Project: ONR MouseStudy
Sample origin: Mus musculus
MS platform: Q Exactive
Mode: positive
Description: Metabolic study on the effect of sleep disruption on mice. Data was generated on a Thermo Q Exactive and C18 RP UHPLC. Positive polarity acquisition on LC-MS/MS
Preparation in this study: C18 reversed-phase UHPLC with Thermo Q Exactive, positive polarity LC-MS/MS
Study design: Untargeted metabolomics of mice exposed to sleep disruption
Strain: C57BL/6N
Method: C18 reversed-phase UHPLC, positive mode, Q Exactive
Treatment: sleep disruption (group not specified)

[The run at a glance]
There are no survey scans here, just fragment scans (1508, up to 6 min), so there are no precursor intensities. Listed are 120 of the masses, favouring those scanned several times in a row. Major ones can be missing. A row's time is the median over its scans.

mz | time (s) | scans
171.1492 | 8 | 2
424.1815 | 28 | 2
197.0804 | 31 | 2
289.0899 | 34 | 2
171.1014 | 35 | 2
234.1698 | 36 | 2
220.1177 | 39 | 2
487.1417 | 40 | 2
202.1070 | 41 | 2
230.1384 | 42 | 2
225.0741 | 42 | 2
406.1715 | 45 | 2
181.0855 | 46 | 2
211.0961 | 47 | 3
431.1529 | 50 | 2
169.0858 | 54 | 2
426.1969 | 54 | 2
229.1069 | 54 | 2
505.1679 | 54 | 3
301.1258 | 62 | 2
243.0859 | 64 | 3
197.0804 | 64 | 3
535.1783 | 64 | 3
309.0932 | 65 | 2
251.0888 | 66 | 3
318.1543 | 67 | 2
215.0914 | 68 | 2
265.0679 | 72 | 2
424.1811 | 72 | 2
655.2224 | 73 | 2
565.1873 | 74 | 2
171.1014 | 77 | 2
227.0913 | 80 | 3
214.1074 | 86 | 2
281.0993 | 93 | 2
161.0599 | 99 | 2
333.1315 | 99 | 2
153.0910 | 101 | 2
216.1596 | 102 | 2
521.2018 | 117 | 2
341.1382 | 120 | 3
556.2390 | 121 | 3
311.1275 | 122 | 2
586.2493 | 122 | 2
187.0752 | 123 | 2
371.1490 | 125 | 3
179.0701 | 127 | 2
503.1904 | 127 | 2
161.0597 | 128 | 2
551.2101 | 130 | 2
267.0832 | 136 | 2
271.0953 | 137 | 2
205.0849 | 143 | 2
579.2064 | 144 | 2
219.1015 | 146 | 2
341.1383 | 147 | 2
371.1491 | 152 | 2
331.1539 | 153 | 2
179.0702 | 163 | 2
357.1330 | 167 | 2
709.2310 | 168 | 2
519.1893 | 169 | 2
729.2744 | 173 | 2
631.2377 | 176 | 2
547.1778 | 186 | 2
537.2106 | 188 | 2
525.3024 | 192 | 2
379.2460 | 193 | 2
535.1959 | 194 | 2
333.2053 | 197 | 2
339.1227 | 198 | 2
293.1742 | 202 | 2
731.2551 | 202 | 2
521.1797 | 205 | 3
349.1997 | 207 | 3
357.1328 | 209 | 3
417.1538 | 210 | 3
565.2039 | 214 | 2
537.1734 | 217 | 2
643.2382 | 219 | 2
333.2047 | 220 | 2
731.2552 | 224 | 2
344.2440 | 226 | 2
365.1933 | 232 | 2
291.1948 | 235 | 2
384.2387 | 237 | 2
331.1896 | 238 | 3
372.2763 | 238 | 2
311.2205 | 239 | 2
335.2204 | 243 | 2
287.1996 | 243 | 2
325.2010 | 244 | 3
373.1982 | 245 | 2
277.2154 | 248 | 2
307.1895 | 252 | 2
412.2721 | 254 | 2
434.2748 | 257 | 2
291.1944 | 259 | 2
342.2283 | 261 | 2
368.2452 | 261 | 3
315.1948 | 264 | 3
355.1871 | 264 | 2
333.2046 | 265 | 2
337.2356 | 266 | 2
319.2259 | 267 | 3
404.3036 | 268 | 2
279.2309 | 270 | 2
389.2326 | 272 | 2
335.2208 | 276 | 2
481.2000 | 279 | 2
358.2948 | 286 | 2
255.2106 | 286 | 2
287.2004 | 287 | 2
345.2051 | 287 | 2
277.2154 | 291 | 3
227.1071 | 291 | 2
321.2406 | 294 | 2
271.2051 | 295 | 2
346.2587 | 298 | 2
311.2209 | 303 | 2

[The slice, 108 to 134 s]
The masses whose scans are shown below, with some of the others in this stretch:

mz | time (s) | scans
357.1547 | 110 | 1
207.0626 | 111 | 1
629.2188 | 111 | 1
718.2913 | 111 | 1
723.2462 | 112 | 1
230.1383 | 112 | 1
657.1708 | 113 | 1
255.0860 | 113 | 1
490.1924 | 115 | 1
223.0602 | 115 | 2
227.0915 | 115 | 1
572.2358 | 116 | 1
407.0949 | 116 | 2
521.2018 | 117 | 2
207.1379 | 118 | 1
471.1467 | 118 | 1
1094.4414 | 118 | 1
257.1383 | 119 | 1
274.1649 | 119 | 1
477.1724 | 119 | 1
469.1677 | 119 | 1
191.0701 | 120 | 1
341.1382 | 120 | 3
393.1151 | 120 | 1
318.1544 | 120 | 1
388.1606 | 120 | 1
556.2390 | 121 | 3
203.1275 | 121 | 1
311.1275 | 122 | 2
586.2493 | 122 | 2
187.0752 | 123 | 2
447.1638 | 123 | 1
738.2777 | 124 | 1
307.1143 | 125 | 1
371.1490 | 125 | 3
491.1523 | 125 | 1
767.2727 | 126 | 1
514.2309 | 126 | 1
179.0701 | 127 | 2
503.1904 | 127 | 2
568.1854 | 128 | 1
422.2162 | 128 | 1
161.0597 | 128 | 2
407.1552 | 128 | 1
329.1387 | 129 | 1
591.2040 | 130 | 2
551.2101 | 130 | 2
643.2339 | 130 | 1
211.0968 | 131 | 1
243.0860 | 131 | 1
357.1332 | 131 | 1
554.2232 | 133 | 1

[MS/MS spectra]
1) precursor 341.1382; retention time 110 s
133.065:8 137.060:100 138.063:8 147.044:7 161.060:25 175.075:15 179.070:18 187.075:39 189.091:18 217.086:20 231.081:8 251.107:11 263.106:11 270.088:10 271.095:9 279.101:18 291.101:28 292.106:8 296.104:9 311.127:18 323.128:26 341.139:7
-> Ion formula C20H21O5+; adduct and structure open. (p = 1.00).
Peaks: 341.139 = C20H21O5+ (precursor); 323.128 = C20H19O4+ (H2O lost); 311.127 = C19H19O4+ (CH2O lost); 291.101 = C19H15O3+; 279.101 = C18H15O3+ (C2H6O2 lost); 271.095 = C16H15O4+ (C4H6O lost); 270.088 = C16H14O4+•; 263.106 = C18H15O2+ (C2H6O3 lost); 251.107 = C17H15O2+ (C3H6O3 lost); 231.081 = C17H11O+; 217.086 = C13H13O3+; 189.091 = C12H13O2+; 187.075 = C12H11O2+; 179.070 = C10H11O3+; 175.075 = C11H11O2+; 161.060 = C10H9O2+; 147.044 = C9H7O2+; 133.065 = C9H9O+

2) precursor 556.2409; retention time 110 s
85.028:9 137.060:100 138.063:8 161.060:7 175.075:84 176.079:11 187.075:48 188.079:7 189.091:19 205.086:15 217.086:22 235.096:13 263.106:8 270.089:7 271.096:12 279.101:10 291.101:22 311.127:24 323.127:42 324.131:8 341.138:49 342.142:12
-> Tentatively COc1cc(C(OC2OC(CO)C(O)C(O)C2O)C(CO)Oc2ccc(C=CCO)cc2OC)ccc1O or a related isomer (C26H34O12, [M+NH4]+). (p = 0.51).
Peaks: 291.101 = C19H15O3+; 279.101 = C18H15O3+; 271.096 = C16H15O4+; 263.106 = C18H15O2+; 235.096 = C13H15O4+; 217.086 = C13H13O3+; 205.086 = C12H13O3+; 189.091 = C12H13O2+; 187.075 = C12H11O2+; 175.075 = C11H11O2+; 161.060 = C10H9O2+; 85.028 = C4H5O2+

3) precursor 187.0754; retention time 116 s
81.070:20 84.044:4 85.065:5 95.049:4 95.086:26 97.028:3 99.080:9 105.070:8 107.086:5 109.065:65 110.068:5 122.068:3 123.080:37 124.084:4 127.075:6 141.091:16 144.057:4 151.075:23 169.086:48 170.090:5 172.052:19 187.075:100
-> Ion formula probably C12H11O2+.

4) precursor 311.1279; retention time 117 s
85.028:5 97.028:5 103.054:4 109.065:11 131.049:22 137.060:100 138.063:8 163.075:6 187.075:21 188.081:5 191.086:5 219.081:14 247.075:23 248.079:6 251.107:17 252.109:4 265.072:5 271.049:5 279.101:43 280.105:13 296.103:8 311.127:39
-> Ion formula C19H19O4+; adduct and structure open. (p = 0.99).
Peaks: 311.127 = C19H19O4+ (precursor); 279.101 = C18H15O3+ (CH4O lost); 251.107 = C17H15O2+ (C2H4O2 lost); 247.075 = C17H11O2+; 219.081 = C16H11O+ (C3H8O3 lost); 191.086 = C15H11+; 187.075 = C12H11O2+; 163.075 = C10H11O2+; 131.049 = C9H7O+; 109.065 = C7H9O+; 103.054 = C8H7+; 97.028 = C5H5O2+; 85.028 = C4H5O2+

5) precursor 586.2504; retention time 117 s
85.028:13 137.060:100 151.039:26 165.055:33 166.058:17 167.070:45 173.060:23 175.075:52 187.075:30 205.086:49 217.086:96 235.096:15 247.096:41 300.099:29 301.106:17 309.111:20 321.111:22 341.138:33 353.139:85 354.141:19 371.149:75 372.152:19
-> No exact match. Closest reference: Olivil 4'-O-glucoside, COc1cc(C2OCC(O)(Cc3ccc(OC4OC(CO)C(O)C(O)C4O)c(OC)c3)C2CO)ccc1O ([M+NH4]+ 556.2389), shifted by +30.0106 (+CH2O). Ion C27H40NO13+, neutral C27H36O13. Treat the relationship as a lead only.
Peaks: 321.111 = C20H17O4+; 309.111 = C19H17O4+; 300.099 = C17H16O5+•; 247.096 = C14H15O4+; 235.096 = C13H15O4+; 217.086 = C13H13O3+; 205.086 = C12H13O3+; 187.075 = C12H11O2+; 175.075 = C11H11O2+; 167.070 = C9H11O3+; 85.028 = C4H5O2+

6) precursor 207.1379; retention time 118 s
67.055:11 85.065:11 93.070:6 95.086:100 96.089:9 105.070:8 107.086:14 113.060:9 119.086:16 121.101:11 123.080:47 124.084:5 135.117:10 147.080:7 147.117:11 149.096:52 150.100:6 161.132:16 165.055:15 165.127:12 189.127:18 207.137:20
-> Ion formula C13H19O2+; adduct and structure open. May be an in-source fragment. (p = 1.00).
Peaks: 207.137 = C13H19O2+ (precursor); 189.127 = C13H17O+ (H2O lost); 165.127 = C11H17O+ (C2H2O lost); 161.132 = C12H17+ (CH2O2 lost); 149.096 = C10H13O+ (C3H6O lost); 147.117 = C11H15+ (C2H4O2 lost); 147.080 = C10H11O+ (C3H8O lost); 135.117 = C10H15+ (C3H4O2 lost); 123.080 = C8H11O+ (C5H8O lost); 121.101 = C9H13+ (C4H6O2 lost); 119.086 = C9H11+ (C4H8O2 lost); 113.060 = C6H9O2+ (C7H10 lost); 107.086 = C8H11+; 105.070 = C8H9+; 95.086 = C7H11+; 93.070 = C7H9+; 85.065 = C5H9O+; 67.055 = C5H7+

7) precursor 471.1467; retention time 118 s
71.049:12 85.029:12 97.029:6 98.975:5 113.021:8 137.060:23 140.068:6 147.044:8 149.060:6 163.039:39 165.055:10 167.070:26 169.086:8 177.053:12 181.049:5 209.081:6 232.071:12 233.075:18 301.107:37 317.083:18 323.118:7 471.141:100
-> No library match. No confident formula. Low-mass fragments fit 97.029 C5H5O2+, 85.029 C4H5O2+, 71.049 C4H7O+.

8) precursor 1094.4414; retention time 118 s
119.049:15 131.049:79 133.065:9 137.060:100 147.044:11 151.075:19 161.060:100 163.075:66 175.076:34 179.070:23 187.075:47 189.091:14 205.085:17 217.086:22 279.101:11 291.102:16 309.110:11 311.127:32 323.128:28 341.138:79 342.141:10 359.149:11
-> Elutes with scan 2, and the two masses fit one molecule, C26H34O12, as [M+NH4]+ there and [2M+NH4]+ here. So this ion is probably C52H72NO24+.
Peaks: 359.149 = C20H23O6+; 341.138 = C20H21O5+; 323.128 = C20H19O4+; 311.127 = C19H19O4+; 291.102 = C19H15O3+; 279.101 = C18H15O3+; 217.086 = C13H13O3+; 205.085 = C12H13O3+; 189.091 = C12H13O2+; 187.075 = C12H11O2+; 179.070 = C10H11O3+; 175.076 = C11H11O2+; 163.075 = C10H11O2+; 161.060 = C10H9O2+; 151.075 = C9H11O2+; 147.044 = C9H7O2+; 133.065 = C9H9O+; 131.049 = C9H7O+; 119.049 = C8H7O+

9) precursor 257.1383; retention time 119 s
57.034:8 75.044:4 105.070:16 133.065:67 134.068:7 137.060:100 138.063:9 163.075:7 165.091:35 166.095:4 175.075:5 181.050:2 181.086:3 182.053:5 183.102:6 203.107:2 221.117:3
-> Tentatively 2-[4-(3-Hydroxypropyl)-2-methoxyphenoxy]-1,3-propanediol, COc1cc(CCCO)ccc1OC(CO)CO (C13H20O5, [M+H]+). (p = 0.64).
Peaks: 183.102 = C10H15O3+ (C3H6O2 lost); 175.075 = C11H11O2+; 165.091 = C10H13O2+ (C3H8O3 lost); 163.075 = C10H11O2+; 133.065 = C9H9O+; 105.070 = C8H9+; 75.044 = C3H7O2+; 57.034 = C3H5O+
Candidates for C13H20O5 [M+H]+, with the chance of each: 2-[4-(3-Hydroxypropyl)-2-methoxyphenoxy]-1,3-propanediol, COc1cc(CCCO)ccc1OC(CO)CO, p=0.64; something else, p=0.36

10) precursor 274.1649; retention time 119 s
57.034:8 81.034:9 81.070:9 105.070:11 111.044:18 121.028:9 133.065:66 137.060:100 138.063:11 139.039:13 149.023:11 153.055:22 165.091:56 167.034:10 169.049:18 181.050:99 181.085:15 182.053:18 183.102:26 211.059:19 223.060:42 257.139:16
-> Comes out with scan 9, and the two masses fit one molecule, C13H20O5, as [M+H]+ there and [M+NH4]+ here. Tentatively 2-[4-(3-Hydroxypropyl)-2-methoxyphenoxy]-1,3-propanediol, COc1cc(CCCO)ccc1OC(CO)CO or a related isomer (C13H20O5, [M+NH4]+). (p = 0.51).
Peaks: 257.139 = C13H21O5+ (NH3 lost); 183.102 = C10H15O3+ (C3H9NO2 lost); 181.085 = C10H13O3+; 165.091 = C10H13O2+; 149.023 = C8H5O3+; 139.039 = C7H7O3+; 133.065 = C9H9O+; 121.028 = C7H5O2+; 111.044 = C6H7O2+; 105.070 = C8H9+; 81.070 = C6H9+; 81.034 = C5H5O+; 57.034 = C3H5O+
Candidates for C13H20O5 [M+NH4]+, with the chance of each: 2-[4-(3-Hydroxypropyl)-2-methoxyphenoxy]-1,3-propanediol, COc1cc(CCCO)ccc1OC(CO)CO, p=0.39; something else, p=0.61

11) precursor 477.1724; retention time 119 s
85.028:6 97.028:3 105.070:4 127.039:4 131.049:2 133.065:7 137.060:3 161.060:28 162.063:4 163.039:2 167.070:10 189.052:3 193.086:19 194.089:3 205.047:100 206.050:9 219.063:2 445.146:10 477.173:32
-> C22H30NaO10+; most likely C22H30O10 as [M+Na]+. No structure assigned. (p = 0.98).
Peaks: 477.173 = C22H30NaO10+ (precursor); 445.146 = C21H26NaO9+ (CH4O lost); 205.047 = C9H10NaO4+; 193.086 = C11H13O3+; 167.070 = C9H11O3+; 161.060 = C10H9O2+; 133.065 = C9H9O+; 85.028 = C4H5O2+

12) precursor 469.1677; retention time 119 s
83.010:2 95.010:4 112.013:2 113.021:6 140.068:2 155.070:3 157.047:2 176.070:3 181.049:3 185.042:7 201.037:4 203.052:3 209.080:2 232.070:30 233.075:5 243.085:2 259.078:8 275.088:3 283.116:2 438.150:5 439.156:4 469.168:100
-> Tentatively COc1cc(C=CCO)cc(OC)c1OC(CO)COC1OC(CO)C(O)C(O)C1O or a related isomer (C20H30O11, [M+Na]+). (p = 0.62).
Peaks: 469.168 = C20H30NaO11+ (precursor); 439.156 = C19H28NaO10+ (CH2O lost); 438.150 = C19H27NaO10+•; 275.088 = C13H16NaO5+; 259.078 = C9H16NaO7+; 232.070 = C11H13NaO4+•; 209.080 = C11H13O4+; 203.052 = C6H12NaO6+; 201.037 = C6H10NaO6+; 185.042 = C6H10NaO5+; 181.049 = C9H9O4+; 157.047 = C5H10NaO4+; 155.070 = C8H11O3+; 113.021 = C3H6NaO3+; 95.010 = C3H4NaO2+; 83.010 = C2H4NaO2+

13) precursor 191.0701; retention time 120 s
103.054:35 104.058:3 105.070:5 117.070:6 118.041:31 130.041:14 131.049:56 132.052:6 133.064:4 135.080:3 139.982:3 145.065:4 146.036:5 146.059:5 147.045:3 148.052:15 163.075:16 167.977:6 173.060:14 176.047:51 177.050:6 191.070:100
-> Ion formula C11H11O3+; adduct and structure open. (p = 1.00).
Peaks: 191.070 = C11H11O3+ (precursor); 176.047 = C10H8O3+•; 173.060 = C11H9O2+ (H2O lost); 163.075 = C10H11O2+ (CO lost); 148.052 = C9H8O2+•; 147.045 = C9H7O2+ (C2H4O lost); 145.065 = C10H9O+ (CH2O2 lost); 135.080 = C9H11O+ (C2O2 lost); 133.064 = C9H9O+ (C2H2O2 lost); 131.049 = C9H7O+ (C2H4O2 lost); 130.041 = C9H6O+•; 118.041 = C8H6O+•; 117.070 = C9H9+ (C2H2O3 lost); 105.070 = C8H9+ (C3H2O3 lost); 103.054 = C8H7+ (C3H4O3 lost)

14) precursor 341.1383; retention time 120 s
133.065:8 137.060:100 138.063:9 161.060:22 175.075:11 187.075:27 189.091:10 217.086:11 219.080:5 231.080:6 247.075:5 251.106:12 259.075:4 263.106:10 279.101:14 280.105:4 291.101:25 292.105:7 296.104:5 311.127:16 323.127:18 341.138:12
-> Ion formula C20H21O5+; adduct and structure open. (p = 1.00).
Peaks: 341.138 = C20H21O5+ (precursor); 323.127 = C20H19O4+ (H2O lost); 311.127 = C19H19O4+ (CH2O lost); 291.101 = C19H15O3+; 279.101 = C18H15O3+ (C2H6O2 lost); 263.106 = C18H15O2+ (C2H6O3 lost); 259.075 = C18H11O2+; 251.106 = C17H15O2+ (C3H6O3 lost); 247.075 = C17H11O2+; 231.080 = C17H11O+; 219.080 = C16H11O+; 217.086 = C13H13O3+; 189.091 = C12H13O2+; 187.075 = C12H11O2+; 175.075 = C11H11O2+; 161.060 = C10H9O2+; 133.065 = C9H9O+

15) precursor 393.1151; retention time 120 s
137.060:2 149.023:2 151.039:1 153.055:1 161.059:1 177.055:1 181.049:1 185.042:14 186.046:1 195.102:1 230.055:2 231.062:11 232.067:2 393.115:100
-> C17H22NaO9+; most likely C17H22O9 as [M+Na]+. No structure assigned. (p = 0.98).
Peaks: 393.115 = C17H22NaO9+ (precursor); 231.062 = C11H12NaO4+; 230.055 = C11H11NaO4+•; 195.102 = C11H15O3+; 185.042 = C6H10NaO5+; 181.049 = C9H9O4+; 177.055 = C10H9O3+; 161.059 = C10H9O2+; 153.055 = C8H9O3+; 151.039 = C8H7O3+; 149.023 = C8H5O3+

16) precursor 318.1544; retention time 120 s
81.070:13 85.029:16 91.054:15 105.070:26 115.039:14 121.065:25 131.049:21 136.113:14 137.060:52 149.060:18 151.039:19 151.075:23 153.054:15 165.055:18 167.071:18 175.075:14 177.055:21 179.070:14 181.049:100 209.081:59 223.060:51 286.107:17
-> C14H24NO7+; most likely C14H20O7 as [M+NH4]+. No structure assigned. (p = 0.93).
Peaks: 223.060 = C11H11O5+; 209.081 = C11H13O4+; 175.075 = C11H11O2+; 167.071 = C9H11O3+; 165.055 = C9H9O3+; 153.054 = C8H9O3+; 151.075 = C9H11O2+; 151.039 = C8H7O3+; 149.060 = C9H9O2+; 131.049 = C9H7O+; 115.039 = C5H7O3+; 105.070 = C8H9+; 91.054 = C7H7+; 85.029 = C4H5O2+; 81.070 = C6H9+

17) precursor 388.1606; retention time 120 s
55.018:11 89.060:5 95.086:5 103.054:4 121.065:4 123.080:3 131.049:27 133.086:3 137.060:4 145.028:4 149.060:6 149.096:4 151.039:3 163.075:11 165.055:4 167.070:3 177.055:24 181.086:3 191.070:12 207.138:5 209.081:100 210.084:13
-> Elutes with scan 15, and the two masses fit one molecule, C17H22O9, as [M+Na]+ there and [M+NH4]+ here. Likely sinapaldehyde glucoside, COc1cc(C=CC=O)cc(OC)c1OC1OC(CO)C(O)C(O)C1O or a close isomer (C17H22O9, [M+NH4]+). (p = 0.85).
Peaks: 209.081 = C11H13O4+; 207.138 = C13H19O2+; 191.070 = C11H11O3+; 177.055 = C10H9O3+; 165.055 = C9H9O3+; 163.075 = C10H11O2+; 149.060 = C9H9O2+; 145.028 = C9H5O2+; 131.049 = C9H7O+; 103.054 = C8H7+; 95.086 = C7H11+; 89.060 = C4H9O2+; 55.018 = C3H3O+
Candidates for C17H22O9 [M+NH4]+, with the chance of each: sinapaldehyde glucoside, COc1cc(C=CC=O)cc(OC)c1OC1OC(CO)C(O)C(O)C1O, p=0.44; something else, p=0.56

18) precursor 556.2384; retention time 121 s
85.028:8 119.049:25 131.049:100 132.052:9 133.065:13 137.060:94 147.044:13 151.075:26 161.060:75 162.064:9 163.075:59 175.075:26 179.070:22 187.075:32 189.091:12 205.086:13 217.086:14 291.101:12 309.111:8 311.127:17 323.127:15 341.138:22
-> Tentatively COc1cc(C(OC2OC(CO)C(O)C(O)C2O)C(CO)Oc2ccc(C=CCO)cc2OC)ccc1O or a related isomer (C26H34O12, [M+NH4]+). (p = 0.53).
Peaks: 291.101 = C19H15O3+; 217.086 = C13H13O3+; 205.086 = C12H13O3+; 189.091 = C12H13O2+; 187.075 = C12H11O2+; 179.070 = C10H11O3+; 175.075 = C11H11O2+; 163.075 = C10H11O2+; 161.060 = C10H9O2+; 151.075 = C9H11O2+; 147.044 = C9H7O2+; 133.065 = C9H9O+; 131.049 = C9H7O+; 119.049 = C8H7O+; 85.028 = C4H5O2+

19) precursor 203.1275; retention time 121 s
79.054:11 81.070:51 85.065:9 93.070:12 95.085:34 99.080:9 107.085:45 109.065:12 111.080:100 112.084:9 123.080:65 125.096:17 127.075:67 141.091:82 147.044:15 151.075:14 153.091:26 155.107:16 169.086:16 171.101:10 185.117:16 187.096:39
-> Ion formula C10H19O4+; adduct and structure open. (p = 0.98).
Peaks: 187.096 = C9H15O4+ (CH4 lost); 185.117 = C10H17O3+ (H2O lost); 171.101 = C9H15O3+ (CH4O lost); 169.086 = C9H13O3+; 155.107 = C9H15O2+ (CH4O2 lost); 153.091 = C9H13O2+; 151.075 = C9H11O2+; 141.091 = C8H13O2+ (C2H6O2 lost); 127.075 = C7H11O2+ (C3H8O2 lost); 125.096 = C8H13O+ (C2H6O3 lost); 123.080 = C8H11O+; 111.080 = C7H11O+ (C3H8O3 lost); 109.065 = C7H9O+; 107.085 = C8H11+; 99.080 = C6H11O+; 95.085 = C7H11+; 93.070 = C7H9+; 85.065 = C5H9O+; 81.070 = C6H9+; 79.054 = C6H7+

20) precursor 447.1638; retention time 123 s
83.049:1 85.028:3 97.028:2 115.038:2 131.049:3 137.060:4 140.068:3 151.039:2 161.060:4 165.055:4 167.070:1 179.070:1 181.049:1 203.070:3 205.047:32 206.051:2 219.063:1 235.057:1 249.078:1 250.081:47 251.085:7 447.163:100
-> C21H28NaO9+; most likely C21H28O9 as [M+Na]+. No structure assigned. (p = 0.93).
Peaks: 447.163 = C21H28NaO9+ (precursor); 250.081 = C11H15NaO5+•; 205.047 = C9H10NaO4+; 203.070 = C12H11O3+; 165.055 = C9H9O3+; 161.060 = C10H9O2+; 131.049 = C9H7O+; 115.038 = C5H7O3+; 85.028 = C4H5O2+
Candidates for C21H28O9 [M+Na]+, with the chance of each: COc1cc(C(O)C(CO)Oc2c(OC)cc(CC(O)CO)cc2OC)ccc1O, p=0.46; COc1cc(C(O)C(CO)Oc2c(OC)cc(C(C)O)cc2OC)cc(OC)c1O, p=0.08; something else, p=0.46

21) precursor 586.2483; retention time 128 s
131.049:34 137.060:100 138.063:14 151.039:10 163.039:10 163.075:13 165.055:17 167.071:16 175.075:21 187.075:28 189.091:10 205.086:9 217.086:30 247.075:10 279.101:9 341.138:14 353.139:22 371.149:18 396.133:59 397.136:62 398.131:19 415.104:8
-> Ion formula C27H40NO13+; adduct and structure open. (p = 0.99).
Peaks: 398.131 = C14H24NO12+; 279.101 = C18H15O3+; 247.075 = C17H11O2+; 217.086 = C13H13O3+; 205.086 = C12H13O3+; 189.091 = C12H13O2+; 187.075 = C12H11O2+; 175.075 = C11H11O2+; 167.071 = C9H11O3+; 165.055 = C9H9O3+; 163.075 = C10H11O2+; 163.039 = C9H7O3+; 151.039 = C8H7O3+; 131.049 = C9H7O+

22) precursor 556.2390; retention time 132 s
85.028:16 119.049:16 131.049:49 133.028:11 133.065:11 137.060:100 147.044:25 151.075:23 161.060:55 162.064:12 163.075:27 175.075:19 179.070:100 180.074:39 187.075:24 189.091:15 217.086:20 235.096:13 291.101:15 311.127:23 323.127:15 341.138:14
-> Tentatively COc1cc(C(OC2OC(CO)C(O)C(O)C2O)C(CO)Oc2ccc(C=CCO)cc2OC)ccc1O or a related isomer (C26H34O12, [M+NH4]+). (p = 0.53).
Peaks: 291.101 = C19H15O3+; 235.096 = C13H15O4+; 217.086 = C13H13O3+; 189.091 = C12H13O2+; 187.075 = C12H11O2+; 179.070 = C10H11O3+; 175.075 = C11H11O2+; 163.075 = C10H11O2+; 161.060 = C10H9O2+; 151.075 = C9H11O2+; 147.044 = C9H7O2+; 133.065 = C9H9O+; 133.028 = C8H5O2+; 131.049 = C9H7O+; 119.049 = C8H7O+; 85.028 = C4H5O2+

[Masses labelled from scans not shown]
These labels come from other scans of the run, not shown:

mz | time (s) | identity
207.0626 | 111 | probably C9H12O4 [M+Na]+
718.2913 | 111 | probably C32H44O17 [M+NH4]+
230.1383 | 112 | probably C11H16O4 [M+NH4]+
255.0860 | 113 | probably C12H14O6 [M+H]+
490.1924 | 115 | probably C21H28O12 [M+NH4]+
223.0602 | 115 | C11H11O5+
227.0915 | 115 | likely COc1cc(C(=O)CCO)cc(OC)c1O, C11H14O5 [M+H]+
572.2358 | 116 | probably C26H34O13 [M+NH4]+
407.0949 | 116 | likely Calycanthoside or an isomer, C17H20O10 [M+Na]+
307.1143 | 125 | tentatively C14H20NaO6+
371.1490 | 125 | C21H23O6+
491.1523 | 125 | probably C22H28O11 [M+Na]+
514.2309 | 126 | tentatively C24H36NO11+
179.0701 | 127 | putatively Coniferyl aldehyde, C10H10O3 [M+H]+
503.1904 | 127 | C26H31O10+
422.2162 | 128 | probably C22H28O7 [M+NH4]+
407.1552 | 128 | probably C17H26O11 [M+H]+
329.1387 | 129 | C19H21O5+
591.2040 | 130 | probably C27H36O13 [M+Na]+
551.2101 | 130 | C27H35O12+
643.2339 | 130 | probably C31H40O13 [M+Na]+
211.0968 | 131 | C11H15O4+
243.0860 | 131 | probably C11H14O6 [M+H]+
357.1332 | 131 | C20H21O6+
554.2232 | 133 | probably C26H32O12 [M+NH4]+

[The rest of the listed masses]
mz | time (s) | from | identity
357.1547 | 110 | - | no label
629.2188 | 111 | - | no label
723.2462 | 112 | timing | probably [M+Na]+ of the molecule that gives 718.2913 (C32H44O17)
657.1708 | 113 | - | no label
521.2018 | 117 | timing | probably [M+H-H2O]+ of the molecule that gives 556.2390 (C26H34O12)
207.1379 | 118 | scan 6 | C13H19O2+
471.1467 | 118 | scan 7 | no label
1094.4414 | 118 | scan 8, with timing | probably [2M+NH4]+ of the molecule that gives 556.2390 (C26H34O12)
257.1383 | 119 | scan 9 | tentatively 2-[4-(3-Hydroxypropyl)-2-methoxyphenoxy]-1,3-propanediol, C13H20O5 [M+H]+
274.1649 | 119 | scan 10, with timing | probably [M+NH4]+ of the molecule that gives 257.1383 (C13H20O5)
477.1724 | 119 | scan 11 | probably C22H30O10 [M+Na]+
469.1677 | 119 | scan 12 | tentatively COc1cc(C=CCO)cc(OC)c1OC(CO)COC1OC(CO)C(O)C(O)C1O or an isomer, C20H30O11 [M+Na]+
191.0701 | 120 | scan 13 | C11H11O3+
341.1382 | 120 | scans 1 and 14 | C20H21O5+
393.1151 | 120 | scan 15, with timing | probably [M+Na]+ of the molecule that gives 388.1606 (likely sinapaldehyde glucoside or an isomer)
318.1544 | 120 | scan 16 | probably C14H20O7 [M+NH4]+
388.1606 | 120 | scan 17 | likely sinapaldehyde glucoside or an isomer, C17H22O9 [M+NH4]+
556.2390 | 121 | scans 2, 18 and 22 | tentatively COc1cc(C(OC2OC(CO)C(O)C(O)C2O)C(CO)Oc2ccc(C=CCO)cc2OC)ccc1O or an isomer, C26H34O12 [M+NH4]+
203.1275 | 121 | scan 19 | C10H19O4+
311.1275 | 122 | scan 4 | C19H19O4+
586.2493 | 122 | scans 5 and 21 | probably C27H36O13 [M+NH4]+
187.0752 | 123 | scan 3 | tentatively C12H11O2+
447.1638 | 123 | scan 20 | probably C21H28O9 [M+Na]+
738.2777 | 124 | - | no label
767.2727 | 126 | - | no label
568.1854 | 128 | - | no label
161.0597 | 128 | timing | probably [M+H-H2O]+ of the molecule that gives 179.0701 (putatively Coniferyl aldehyde)

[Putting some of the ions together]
- At 111 s, 2 masses probably come from one molecule, C32H44O17: 718.2913 [M+NH4]+ and 723.2462 [M+Na]+.
- At 119 s, 2 masses probably come from one molecule, tentatively 2-[4-(3-Hydroxypropyl)-2-methoxyphenoxy]-1,3-propanediol (C13H20O5): 257.1383 [M+H]+ and 274.1649 [M+NH4]+.
- At 120 s, 2 masses probably come from one molecule, likely sinapaldehyde glucoside or an isomer (C17H22O9): 388.1606 [M+NH4]+ and 393.1151 [M+Na]+.
- At 121 s, 3 masses probably come from one molecule, tentatively COc1cc(C(OC2OC(CO)C(O)C(O)C2O)C(CO)Oc2ccc(C=CCO)cc2OC)ccc1O or an isomer (C26H34O12): 556.2390 [M+NH4]+, 521.2018 [M+H-H2O]+ and 1094.4414 [2M+NH4]+.
- At 127 s, 2 masses probably come from one molecule, putatively Coniferyl aldehyde (C10H10O3): 179.0701 [M+H]+ and 161.0597 [M+H-H2O]+.